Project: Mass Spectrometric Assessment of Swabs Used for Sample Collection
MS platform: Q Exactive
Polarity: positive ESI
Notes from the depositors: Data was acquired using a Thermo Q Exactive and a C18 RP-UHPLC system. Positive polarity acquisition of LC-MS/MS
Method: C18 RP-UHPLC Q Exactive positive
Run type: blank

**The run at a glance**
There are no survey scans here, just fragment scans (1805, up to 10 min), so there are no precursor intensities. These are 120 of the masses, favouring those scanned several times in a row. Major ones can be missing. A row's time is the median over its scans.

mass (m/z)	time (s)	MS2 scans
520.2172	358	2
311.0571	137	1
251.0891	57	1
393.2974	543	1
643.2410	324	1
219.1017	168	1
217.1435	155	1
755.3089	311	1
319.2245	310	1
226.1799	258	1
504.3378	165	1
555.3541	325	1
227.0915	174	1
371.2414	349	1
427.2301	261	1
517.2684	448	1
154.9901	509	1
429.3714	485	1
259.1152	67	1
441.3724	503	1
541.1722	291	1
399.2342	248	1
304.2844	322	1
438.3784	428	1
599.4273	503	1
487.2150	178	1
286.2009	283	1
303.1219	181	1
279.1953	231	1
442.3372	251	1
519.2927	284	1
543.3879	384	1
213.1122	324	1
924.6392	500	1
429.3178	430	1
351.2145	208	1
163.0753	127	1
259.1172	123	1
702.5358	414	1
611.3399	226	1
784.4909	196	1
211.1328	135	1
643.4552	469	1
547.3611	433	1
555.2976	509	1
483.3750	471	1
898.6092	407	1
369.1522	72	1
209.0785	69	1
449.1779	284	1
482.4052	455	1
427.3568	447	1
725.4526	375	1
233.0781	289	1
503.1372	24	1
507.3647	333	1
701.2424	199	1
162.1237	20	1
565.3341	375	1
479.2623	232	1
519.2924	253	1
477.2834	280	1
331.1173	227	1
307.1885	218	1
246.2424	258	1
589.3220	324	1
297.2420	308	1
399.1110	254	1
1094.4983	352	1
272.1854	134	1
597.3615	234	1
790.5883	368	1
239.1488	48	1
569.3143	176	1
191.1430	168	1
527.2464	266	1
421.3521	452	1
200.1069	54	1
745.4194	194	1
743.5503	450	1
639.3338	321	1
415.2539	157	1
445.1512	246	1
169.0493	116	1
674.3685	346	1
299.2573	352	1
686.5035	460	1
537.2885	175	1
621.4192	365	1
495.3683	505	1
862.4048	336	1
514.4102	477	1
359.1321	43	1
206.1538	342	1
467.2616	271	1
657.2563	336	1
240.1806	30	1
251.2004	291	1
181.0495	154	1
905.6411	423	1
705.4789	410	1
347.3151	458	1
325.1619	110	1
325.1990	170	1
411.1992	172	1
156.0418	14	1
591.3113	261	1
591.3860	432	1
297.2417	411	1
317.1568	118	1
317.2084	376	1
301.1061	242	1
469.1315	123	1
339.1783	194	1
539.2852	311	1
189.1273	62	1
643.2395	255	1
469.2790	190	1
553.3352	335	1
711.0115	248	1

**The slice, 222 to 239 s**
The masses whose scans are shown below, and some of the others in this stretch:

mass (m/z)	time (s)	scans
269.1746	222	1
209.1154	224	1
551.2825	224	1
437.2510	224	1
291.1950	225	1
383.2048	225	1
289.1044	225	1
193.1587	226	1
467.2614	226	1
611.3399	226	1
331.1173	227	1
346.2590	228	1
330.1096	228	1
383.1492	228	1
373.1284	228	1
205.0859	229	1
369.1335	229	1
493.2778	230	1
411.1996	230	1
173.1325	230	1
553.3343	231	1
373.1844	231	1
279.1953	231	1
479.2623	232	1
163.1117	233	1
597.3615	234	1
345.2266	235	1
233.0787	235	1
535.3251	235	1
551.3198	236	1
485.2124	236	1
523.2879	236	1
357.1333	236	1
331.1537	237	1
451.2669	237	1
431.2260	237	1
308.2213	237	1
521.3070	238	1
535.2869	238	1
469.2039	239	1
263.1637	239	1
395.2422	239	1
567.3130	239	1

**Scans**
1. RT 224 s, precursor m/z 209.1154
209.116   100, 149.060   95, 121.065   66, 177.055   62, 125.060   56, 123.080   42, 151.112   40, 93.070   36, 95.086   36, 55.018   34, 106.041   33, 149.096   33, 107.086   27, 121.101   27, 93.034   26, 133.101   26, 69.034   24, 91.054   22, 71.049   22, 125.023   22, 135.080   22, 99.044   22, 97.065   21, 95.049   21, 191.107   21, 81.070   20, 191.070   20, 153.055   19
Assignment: Best ion formula, uncertain: C10H18NaO3+. This spectrum alone may not be enough to confirm it.
Peak assignments:
- m/z 55.018 C3H3O+
- m/z 69.034 C4H5O+
- m/z 71.049 C4H7O+
- m/z 81.070 C6H9+
- m/z 91.054 C7H7+
- m/z 93.034 C6H5O+
- m/z 93.070 C7H9+
- m/z 95.049 C6H7O+
- m/z 95.086 C7H11+
- m/z 97.065 C6H9O+
- m/z 99.044 C5H7O2+
- m/z 107.086 C8H11+
- m/z 121.065 C8H9O+
- m/z 121.101 C9H13+
- m/z 125.060 C7H9O2+
- m/z 133.101 C10H13+
- m/z 135.080 C9H11O+
- m/z 149.096 C10H13O+
- m/z 151.112 C10H15O+
- m/z 209.116 C10H18NaO3+ precursor

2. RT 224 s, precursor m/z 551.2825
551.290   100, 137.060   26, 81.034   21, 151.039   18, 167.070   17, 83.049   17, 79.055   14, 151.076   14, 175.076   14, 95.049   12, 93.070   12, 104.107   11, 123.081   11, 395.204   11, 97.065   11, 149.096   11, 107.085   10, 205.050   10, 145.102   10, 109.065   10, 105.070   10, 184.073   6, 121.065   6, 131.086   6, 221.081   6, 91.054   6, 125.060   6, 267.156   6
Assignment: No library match. Formula: undetermined. Fragments with one fitting formula: 149.096 C10H13O+, 145.102 C11H13+, 131.086 C10H11+, 125.060 C7H9O2+, 121.065 C8H9O+, 109.065 C7H9O+, 107.085 C8H11+, 105.070 C8H9+, 104.107 C5H14NO+, 97.065 C6H9O+, 95.049 C6H7O+, 93.070 C7H9+, 91.054 C7H7+, 83.049 C5H7O+, 81.034 C5H5O+, 79.055 C6H7+. Possible markers: 104.107 (choline), 91.054 (benzyl or tropylium).

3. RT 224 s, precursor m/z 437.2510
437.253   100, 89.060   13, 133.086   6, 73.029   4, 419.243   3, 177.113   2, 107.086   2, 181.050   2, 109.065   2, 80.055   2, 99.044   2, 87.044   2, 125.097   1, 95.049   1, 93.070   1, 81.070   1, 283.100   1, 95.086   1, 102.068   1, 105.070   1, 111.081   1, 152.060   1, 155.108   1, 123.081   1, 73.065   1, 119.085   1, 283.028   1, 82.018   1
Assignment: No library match. Ranked ion formulas (unconfirmed): C24H37O7+ 0.67; C22H38NaO7+ 0.31. Assuming C24H37O7+: peaks explained: 419.243 C24H35O6+, 181.050 C9H9O4+, 119.085 C9H11+, 111.081 C7H11O+, 109.065 C7H9O+, 107.086 C8H11+, 105.070 C8H9+, 99.044 C5H7O2+, 95.086 C7H11+, 95.049 C6H7O+, 93.070 C7H9+, 87.044 C4H7O2+, 81.070 C6H9+, 73.065 C4H9O+, 73.029 C3H5O2+. Mass differences fit H2O to 419.243.

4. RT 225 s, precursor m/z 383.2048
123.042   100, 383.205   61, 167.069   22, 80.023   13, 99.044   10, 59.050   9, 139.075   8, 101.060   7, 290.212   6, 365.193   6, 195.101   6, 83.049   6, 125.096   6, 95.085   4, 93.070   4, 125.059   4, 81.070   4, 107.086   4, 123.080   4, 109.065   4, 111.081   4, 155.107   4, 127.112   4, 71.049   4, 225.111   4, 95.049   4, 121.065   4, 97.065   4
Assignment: Best ion formula, uncertain: C18H32NaO7+. This spectrum alone may not be enough to confirm it.
Ranked candidates for C18H32O7 [M+Na]+:
- Tributyl citrate, CCCCOC(=O)CC(O)(CC(=O)OCCCC)C(=O)OCCCC (0.43)
- not listed (0.57)
Peak assignments:
- m/z 59.050 C3H7O+
- m/z 81.070 C6H9+
- m/z 83.049 C5H7O+
- m/z 93.070 C7H9+
- m/z 95.085 C7H11+
- m/z 99.044 C5H7O2+
- m/z 101.060 C5H9O2+
- m/z 107.086 C8H11+
- m/z 109.065 C7H9O+
- m/z 111.081 C7H11O+
- m/z 123.042 C5H8NaO2+
- m/z 125.059 C7H9O2+
- m/z 139.075 C8H11O2+
- m/z 167.069 C7H12NaO3+
- m/z 195.101 C11H15O3+
- m/z 365.193 C18H30NaO6+ (loss of H2O)
- m/z 383.205 C18H32NaO7+ precursor

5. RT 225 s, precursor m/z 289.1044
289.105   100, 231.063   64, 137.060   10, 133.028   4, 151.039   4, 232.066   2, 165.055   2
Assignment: C14H18NaO5+; most likely C14H18O5 as [M+Na]+. No structure assigned.
Peak assignments:
- m/z 133.028 C8H5O2+
- m/z 137.060 C8H9O2+
- m/z 151.039 C8H7O3+
- m/z 231.063 C11H12NaO4+ (loss of C3H6O)
- m/z 289.105 C14H18NaO5+ precursor

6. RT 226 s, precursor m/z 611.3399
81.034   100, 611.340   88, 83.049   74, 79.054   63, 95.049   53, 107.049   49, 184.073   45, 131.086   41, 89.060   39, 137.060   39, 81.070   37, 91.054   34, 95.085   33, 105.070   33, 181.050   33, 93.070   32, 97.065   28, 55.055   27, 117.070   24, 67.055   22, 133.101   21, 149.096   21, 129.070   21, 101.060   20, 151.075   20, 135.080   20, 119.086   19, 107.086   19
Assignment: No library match. Ranked ion formulas (unconfirmed): C32H51O11+ 0.19. Fragments with one fitting formula: 149.096 C10H13O+, 133.101 C10H13+, 131.086 C10H11+, 129.070 C10H9+, 119.086 C9H11+, 117.070 C9H9+, 107.086 C8H11+, 107.049 C7H7O+, 105.070 C8H9+, 97.065 C6H9O+, 95.085 C7H11+, 95.049 C6H7O+, 93.070 C7H9+, 91.054 C7H7+, 89.060 C4H9O2+, 83.049 C5H7O+, 81.070 C6H9+, 81.034 C5H5O+, 79.054 C6H7+, 67.055 C5H7+, 55.055 C4H7+. Possible markers: 91.054 (benzyl or tropylium), 89.060 (polyethylene glycol unit).

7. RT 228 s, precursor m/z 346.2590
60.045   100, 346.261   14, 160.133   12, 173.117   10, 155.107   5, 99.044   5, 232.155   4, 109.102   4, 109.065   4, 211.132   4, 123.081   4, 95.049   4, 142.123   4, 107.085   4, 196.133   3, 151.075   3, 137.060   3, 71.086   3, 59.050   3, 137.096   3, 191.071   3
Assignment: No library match. Ranked ion formulas (unconfirmed): C18H36NO5+ 0.73. Assuming C18H36NO5+: peaks explained: 232.155 C11H22NO4+, 173.117 C9H17O3+, 160.133 C8H18NO2+, 155.107 C9H15O2+, 109.102 C8H13+, 109.065 C7H9O+, 99.044 C5H7O2+, 95.049 C6H7O+, 60.045 C2H6NO+.

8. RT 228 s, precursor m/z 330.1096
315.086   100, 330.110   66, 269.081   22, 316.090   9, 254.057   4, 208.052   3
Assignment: Likely metal adduct ion.

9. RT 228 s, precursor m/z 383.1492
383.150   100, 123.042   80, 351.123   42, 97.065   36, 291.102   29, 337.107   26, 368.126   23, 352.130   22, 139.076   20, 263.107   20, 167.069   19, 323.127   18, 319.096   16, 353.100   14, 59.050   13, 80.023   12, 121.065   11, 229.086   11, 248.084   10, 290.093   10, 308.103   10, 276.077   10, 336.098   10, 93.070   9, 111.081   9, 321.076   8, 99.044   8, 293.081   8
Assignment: Best ion formula, uncertain: C22H23O6+.
Peak assignments:
- m/z 59.050 C3H7O+
- m/z 93.070 C7H9+
- m/z 97.065 C6H9O+
- m/z 99.044 C5H7O2+
- m/z 111.081 C7H11O+
- m/z 121.065 C8H9O+
- m/z 139.076 C8H11O2+
- m/z 229.086 C14H13O3+
- m/z 248.084 C17H12O2+•
- m/z 263.107 C18H15O2+
- m/z 276.077 C18H12O3+•
- m/z 290.093 C19H14O3+•
- m/z 291.102 C19H15O3+ (loss of C3H8O3)
- m/z 293.081 C18H13O4+ (loss of C4H10O2)
- m/z 319.096 C20H15O4+
- m/z 321.076 C19H13O5+
- m/z 323.127 C20H19O4+ (loss of C2H4O2)
- m/z 336.098 C20H16O5+•
- m/z 337.107 C20H17O5+ (loss of C2H6O)
- m/z 351.123 C21H19O5+ (loss of CH4O)
- m/z 352.130 C21H20O5+•
- m/z 353.100 C20H17O6+ (loss of C2H6)
- m/z 368.126 C21H20O6+•
- m/z 383.150 C22H23O6+ precursor

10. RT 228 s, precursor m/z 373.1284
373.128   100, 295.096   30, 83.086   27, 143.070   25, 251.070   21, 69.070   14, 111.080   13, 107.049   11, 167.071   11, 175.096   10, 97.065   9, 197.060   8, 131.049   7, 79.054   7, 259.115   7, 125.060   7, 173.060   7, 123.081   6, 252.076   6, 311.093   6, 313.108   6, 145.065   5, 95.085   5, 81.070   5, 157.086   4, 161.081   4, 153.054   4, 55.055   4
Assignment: C20H21O7+; most likely C20H20O7 as [M+H]+. No structure assigned.
Peak assignments:
- m/z 55.055 C4H7+
- m/z 69.070 C5H9+
- m/z 79.054 C6H7+
- m/z 81.070 C6H9+
- m/z 83.086 C6H11+
- m/z 95.085 C7H11+
- m/z 97.065 C6H9O+
- m/z 107.049 C7H7O+
- m/z 111.080 C7H11O+
- m/z 125.060 C7H9O2+
- m/z 131.049 C9H7O+
- m/z 143.070 C7H11O3+
- m/z 145.065 C10H9O+
- m/z 153.054 C8H9O3+
- m/z 157.086 C8H13O3+
- m/z 161.081 C7H13O4+
- m/z 167.071 C9H11O3+
- m/z 173.060 C11H9O2+
- m/z 175.096 C8H15O4+
- m/z 197.060 C13H9O2+
- m/z 251.070 C16H11O3+
- m/z 295.096 C18H15O4+ (loss of C2H6O3)
- m/z 311.093 C18H15O5+ (loss of C2H6O2)
- m/z 313.108 C18H17O5+ (loss of C2H4O2)
- m/z 373.128 C20H21O7+ precursor

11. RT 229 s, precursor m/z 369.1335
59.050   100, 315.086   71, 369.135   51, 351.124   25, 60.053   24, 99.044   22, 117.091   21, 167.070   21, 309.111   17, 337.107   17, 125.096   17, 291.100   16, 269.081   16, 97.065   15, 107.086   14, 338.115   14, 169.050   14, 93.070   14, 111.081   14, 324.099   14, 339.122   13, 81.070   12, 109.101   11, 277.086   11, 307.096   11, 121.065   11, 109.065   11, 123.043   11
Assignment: Ion formula C21H21O6+; adduct and structure open. This scan alone may not settle the call.
Peak assignments:
- m/z 59.050 C3H7O+
- m/z 81.070 C6H9+
- m/z 93.070 C7H9+
- m/z 97.065 C6H9O+
- m/z 99.044 C5H7O2+
- m/z 107.086 C8H11+
- m/z 109.065 C7H9O+
- m/z 109.101 C8H13+
- m/z 111.081 C7H11O+
- m/z 117.091 C6H13O2+
- m/z 121.065 C8H9O+
- m/z 167.070 C9H11O3+
- m/z 169.050 C8H9O4+
- m/z 269.081 C16H13O4+
- m/z 277.086 C18H13O3+ (loss of C3H8O3)
- m/z 307.096 C19H15O4+ (loss of C2H6O2)
- m/z 315.086 C17H15O6+ (loss of C4H6)
- m/z 324.099 C19H16O5+•
- m/z 337.107 C20H17O5+ (loss of CH4O)
- m/z 338.115 C20H18O5+•
- m/z 339.122 C20H19O5+ (loss of CH2O)
- m/z 351.124 C21H19O5+ (loss of H2O)
- m/z 369.135 C21H21O6+ precursor

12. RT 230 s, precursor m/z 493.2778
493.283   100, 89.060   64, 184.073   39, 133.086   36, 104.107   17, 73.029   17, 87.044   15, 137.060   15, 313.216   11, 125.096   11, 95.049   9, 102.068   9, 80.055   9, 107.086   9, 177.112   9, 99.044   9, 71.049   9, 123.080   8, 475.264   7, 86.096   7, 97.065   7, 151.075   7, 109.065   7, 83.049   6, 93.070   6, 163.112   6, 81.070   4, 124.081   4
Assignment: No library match. Formula: undetermined. Mass differences fit C6H12O6 to 313.216. Fragments with one fitting formula: 133.086 C6H13O3+, 109.065 C7H9O+, 107.086 C8H11+, 104.107 C5H14NO+, 99.044 C5H7O2+, 97.065 C6H9O+, 95.049 C6H7O+, 93.070 C7H9+, 89.060 C4H9O2+, 87.044 C4H7O2+, 86.096 C5H12N+, 83.049 C5H7O+, 81.070 C6H9+, 73.029 C3H5O2+, 71.049 C4H7O+. Possible markers: 133.086 (polyethylene glycol unit), 104.107 (choline), 89.060 (polyethylene glycol unit).

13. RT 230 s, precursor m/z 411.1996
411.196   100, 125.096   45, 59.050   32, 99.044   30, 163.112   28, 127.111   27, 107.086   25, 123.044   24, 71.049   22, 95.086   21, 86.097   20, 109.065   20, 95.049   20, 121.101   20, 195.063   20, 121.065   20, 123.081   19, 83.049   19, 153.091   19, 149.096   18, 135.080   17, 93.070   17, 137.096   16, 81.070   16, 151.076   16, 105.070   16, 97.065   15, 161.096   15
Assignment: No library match. Formula: undetermined. Fragments with one fitting formula: 137.096 C9H13O+, 121.101 C9H13+, 109.065 C7H9O+, 107.086 C8H11+, 105.070 C8H9+, 99.044 C5H7O2+, 97.065 C6H9O+, 95.086 C7H11+, 95.049 C6H7O+, 93.070 C7H9+, 86.097 C5H12N+, 83.049 C5H7O+, 81.070 C6H9+, 71.049 C4H7O+, 59.050 C3H7O+. Possible markers: 86.097 (leucine or isoleucine immonium).

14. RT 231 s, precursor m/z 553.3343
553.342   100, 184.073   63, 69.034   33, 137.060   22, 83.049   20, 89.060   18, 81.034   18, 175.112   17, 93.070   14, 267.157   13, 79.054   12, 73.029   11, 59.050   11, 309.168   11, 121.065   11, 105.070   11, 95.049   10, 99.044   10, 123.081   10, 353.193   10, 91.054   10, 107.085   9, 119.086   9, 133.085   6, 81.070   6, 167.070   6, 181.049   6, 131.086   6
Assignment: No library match. Ranked ion formulas (unconfirmed): C28H50NaO9+ 0.39. Fragments with one fitting formula: 131.086 C10H11+, 121.065 C8H9O+, 119.086 C9H11+, 107.085 C8H11+, 105.070 C8H9+, 95.049 C6H7O+, 93.070 C7H9+, 91.054 C7H7+, 89.060 C4H9O2+, 83.049 C5H7O+, 81.070 C6H9+, 81.034 C5H5O+, 79.054 C6H7+, 73.029 C3H5O2+, 69.034 C4H5O+, 59.050 C3H7O+. Possible markers: 91.054 (benzyl or tropylium), 89.060 (polyethylene glycol unit).

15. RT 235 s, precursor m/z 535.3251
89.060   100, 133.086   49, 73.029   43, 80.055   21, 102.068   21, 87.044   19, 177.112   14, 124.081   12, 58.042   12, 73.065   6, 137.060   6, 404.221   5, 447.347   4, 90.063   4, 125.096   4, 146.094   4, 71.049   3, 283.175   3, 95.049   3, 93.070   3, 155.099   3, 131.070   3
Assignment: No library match. Ranked ion formulas (unconfirmed): C30H47O8+ 0.51. Assuming C30H47O8+: assigned product ions: 137.060 C8H9O2+, 87.044 C4H7O2+, 73.065 C4H9O+, 73.029 C3H5O2+.

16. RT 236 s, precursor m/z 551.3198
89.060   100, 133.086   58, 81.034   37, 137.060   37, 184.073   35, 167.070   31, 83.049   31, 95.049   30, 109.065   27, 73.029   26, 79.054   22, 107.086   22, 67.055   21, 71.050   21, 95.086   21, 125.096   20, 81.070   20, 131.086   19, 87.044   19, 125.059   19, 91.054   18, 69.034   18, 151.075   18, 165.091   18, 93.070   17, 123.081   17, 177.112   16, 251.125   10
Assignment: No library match. Ranked ion formulas (unconfirmed): C30H47O9+ 0.67. Assuming C30H47O9+: fragment formulas: 177.112 C8H17O4+, 167.070 C9H11O3+, 165.091 C10H13O2+, 151.075 C9H11O2+, 137.060 C8H9O2+, 133.086 C6H13O3+, 131.086 C10H11+, 125.059 C7H9O2+, 109.065 C7H9O+, 107.086 C8H11+, 95.086 C7H11+, 95.049 C6H7O+, 93.070 C7H9+, 91.054 C7H7+, 89.060 C4H9O2+, 87.044 C4H7O2+, 83.049 C5H7O+, 81.070 C6H9+, 81.034 C5H5O+, 79.054 C6H7+, 73.029 C3H5O2+, 71.050 C4H7O+, 69.034 C4H5O+, 67.055 C5H7+.

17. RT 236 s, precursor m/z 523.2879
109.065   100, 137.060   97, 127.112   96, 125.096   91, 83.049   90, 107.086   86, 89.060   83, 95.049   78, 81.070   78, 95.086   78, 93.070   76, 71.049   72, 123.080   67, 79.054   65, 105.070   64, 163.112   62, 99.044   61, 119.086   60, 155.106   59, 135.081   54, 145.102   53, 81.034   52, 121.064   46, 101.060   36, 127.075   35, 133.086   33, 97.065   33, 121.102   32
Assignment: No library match. Ranked ion formulas (unconfirmed): C28H43O9+ 0.38. Fragments with one fitting formula: 163.112 C11H15O+, 145.102 C11H13+, 135.081 C9H11O+, 133.086 C6H13O3+, 127.112 C8H15O+, 121.102 C9H13+, 119.086 C9H11+, 109.065 C7H9O+, 107.086 C8H11+, 105.070 C8H9+, 101.060 C5H9O2+, 97.065 C6H9O+, 95.086 C7H11+, 95.049 C6H7O+, 93.070 C7H9+, 89.060 C4H9O2+, 83.049 C5H7O+, 81.070 C6H9+, 81.034 C5H5O+, 79.054 C6H7+, 71.049 C4H7O+. Possible markers: 133.086 (polyethylene glycol unit), 89.060 (polyethylene glycol unit).

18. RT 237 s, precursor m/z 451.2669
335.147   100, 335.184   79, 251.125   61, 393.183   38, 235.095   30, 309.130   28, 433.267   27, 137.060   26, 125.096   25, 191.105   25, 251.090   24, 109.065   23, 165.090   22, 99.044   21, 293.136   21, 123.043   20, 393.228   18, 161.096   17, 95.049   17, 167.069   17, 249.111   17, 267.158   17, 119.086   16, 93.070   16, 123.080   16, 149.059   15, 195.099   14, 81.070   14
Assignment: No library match. Ranked ion formulas (unconfirmed): C23H40NaO7+ 0.10. Fragments with one fitting formula: 119.086 C9H11+, 99.044 C5H7O2+, 95.049 C6H7O+, 93.070 C7H9+, 81.070 C6H9+.

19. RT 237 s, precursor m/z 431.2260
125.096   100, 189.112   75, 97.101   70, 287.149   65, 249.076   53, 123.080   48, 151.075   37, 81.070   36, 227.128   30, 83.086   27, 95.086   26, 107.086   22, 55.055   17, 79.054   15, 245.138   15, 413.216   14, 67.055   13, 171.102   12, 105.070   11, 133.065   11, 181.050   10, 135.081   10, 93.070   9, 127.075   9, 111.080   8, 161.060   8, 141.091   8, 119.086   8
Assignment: Best ion formula, uncertain: C21H35O9+.
Peak assignments:
- m/z 55.055 C4H7+
- m/z 67.055 C5H7+
- m/z 79.054 C6H7+
- m/z 81.070 C6H9+
- m/z 83.086 C6H11+
- m/z 93.070 C7H9+
- m/z 95.086 C7H11+
- m/z 97.101 C7H13+
- m/z 105.070 C8H9+
- m/z 107.086 C8H11+
- m/z 111.080 C7H11O+
- m/z 119.086 C9H11+
- m/z 127.075 C7H11O2+
- m/z 133.065 C9H9O+
- m/z 135.081 C9H11O+
- m/z 141.091 C8H13O2+
- m/z 151.075 C9H11O2+
- m/z 161.060 C10H9O2+
- m/z 171.102 C9H15O3+
- m/z 181.050 C9H9O4+
- m/z 189.112 C9H17O4+
- m/z 227.128 C12H19O4+
- m/z 245.138 C12H21O5+
- m/z 287.149 C14H23O6+
- m/z 413.216 C21H33O8+ (loss of H2O)

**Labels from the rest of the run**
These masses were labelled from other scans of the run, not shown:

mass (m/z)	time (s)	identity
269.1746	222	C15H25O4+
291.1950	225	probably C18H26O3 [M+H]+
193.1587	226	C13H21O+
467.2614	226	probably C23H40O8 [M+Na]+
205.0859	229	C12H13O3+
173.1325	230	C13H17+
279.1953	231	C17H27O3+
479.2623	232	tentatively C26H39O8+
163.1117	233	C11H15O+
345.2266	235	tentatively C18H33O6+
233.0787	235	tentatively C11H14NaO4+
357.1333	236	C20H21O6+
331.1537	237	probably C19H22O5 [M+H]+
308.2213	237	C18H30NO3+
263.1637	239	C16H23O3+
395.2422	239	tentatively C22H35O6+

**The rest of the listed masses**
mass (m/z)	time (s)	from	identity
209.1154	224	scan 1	tentatively C10H18NaO3+
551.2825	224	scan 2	unknown
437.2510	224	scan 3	unknown
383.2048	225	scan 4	tentatively C18H32NaO7+
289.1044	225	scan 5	probably C14H18O5 [M+Na]+
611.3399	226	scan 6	unknown
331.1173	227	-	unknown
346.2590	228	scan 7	unknown
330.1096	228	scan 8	probably a metal adduct ion
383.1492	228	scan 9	tentatively C22H23O6+
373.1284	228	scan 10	probably C20H20O7 [M+H]+
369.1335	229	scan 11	probably C21H21O6+
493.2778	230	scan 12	unknown
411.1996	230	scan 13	unknown
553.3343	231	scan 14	unknown
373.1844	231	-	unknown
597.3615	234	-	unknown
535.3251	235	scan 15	unknown
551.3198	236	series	likely an ethoxylated polymer, one of a series with steps of C2H4O
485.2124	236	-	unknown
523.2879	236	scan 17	unknown
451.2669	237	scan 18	unknown
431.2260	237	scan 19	tentatively C21H35O9+
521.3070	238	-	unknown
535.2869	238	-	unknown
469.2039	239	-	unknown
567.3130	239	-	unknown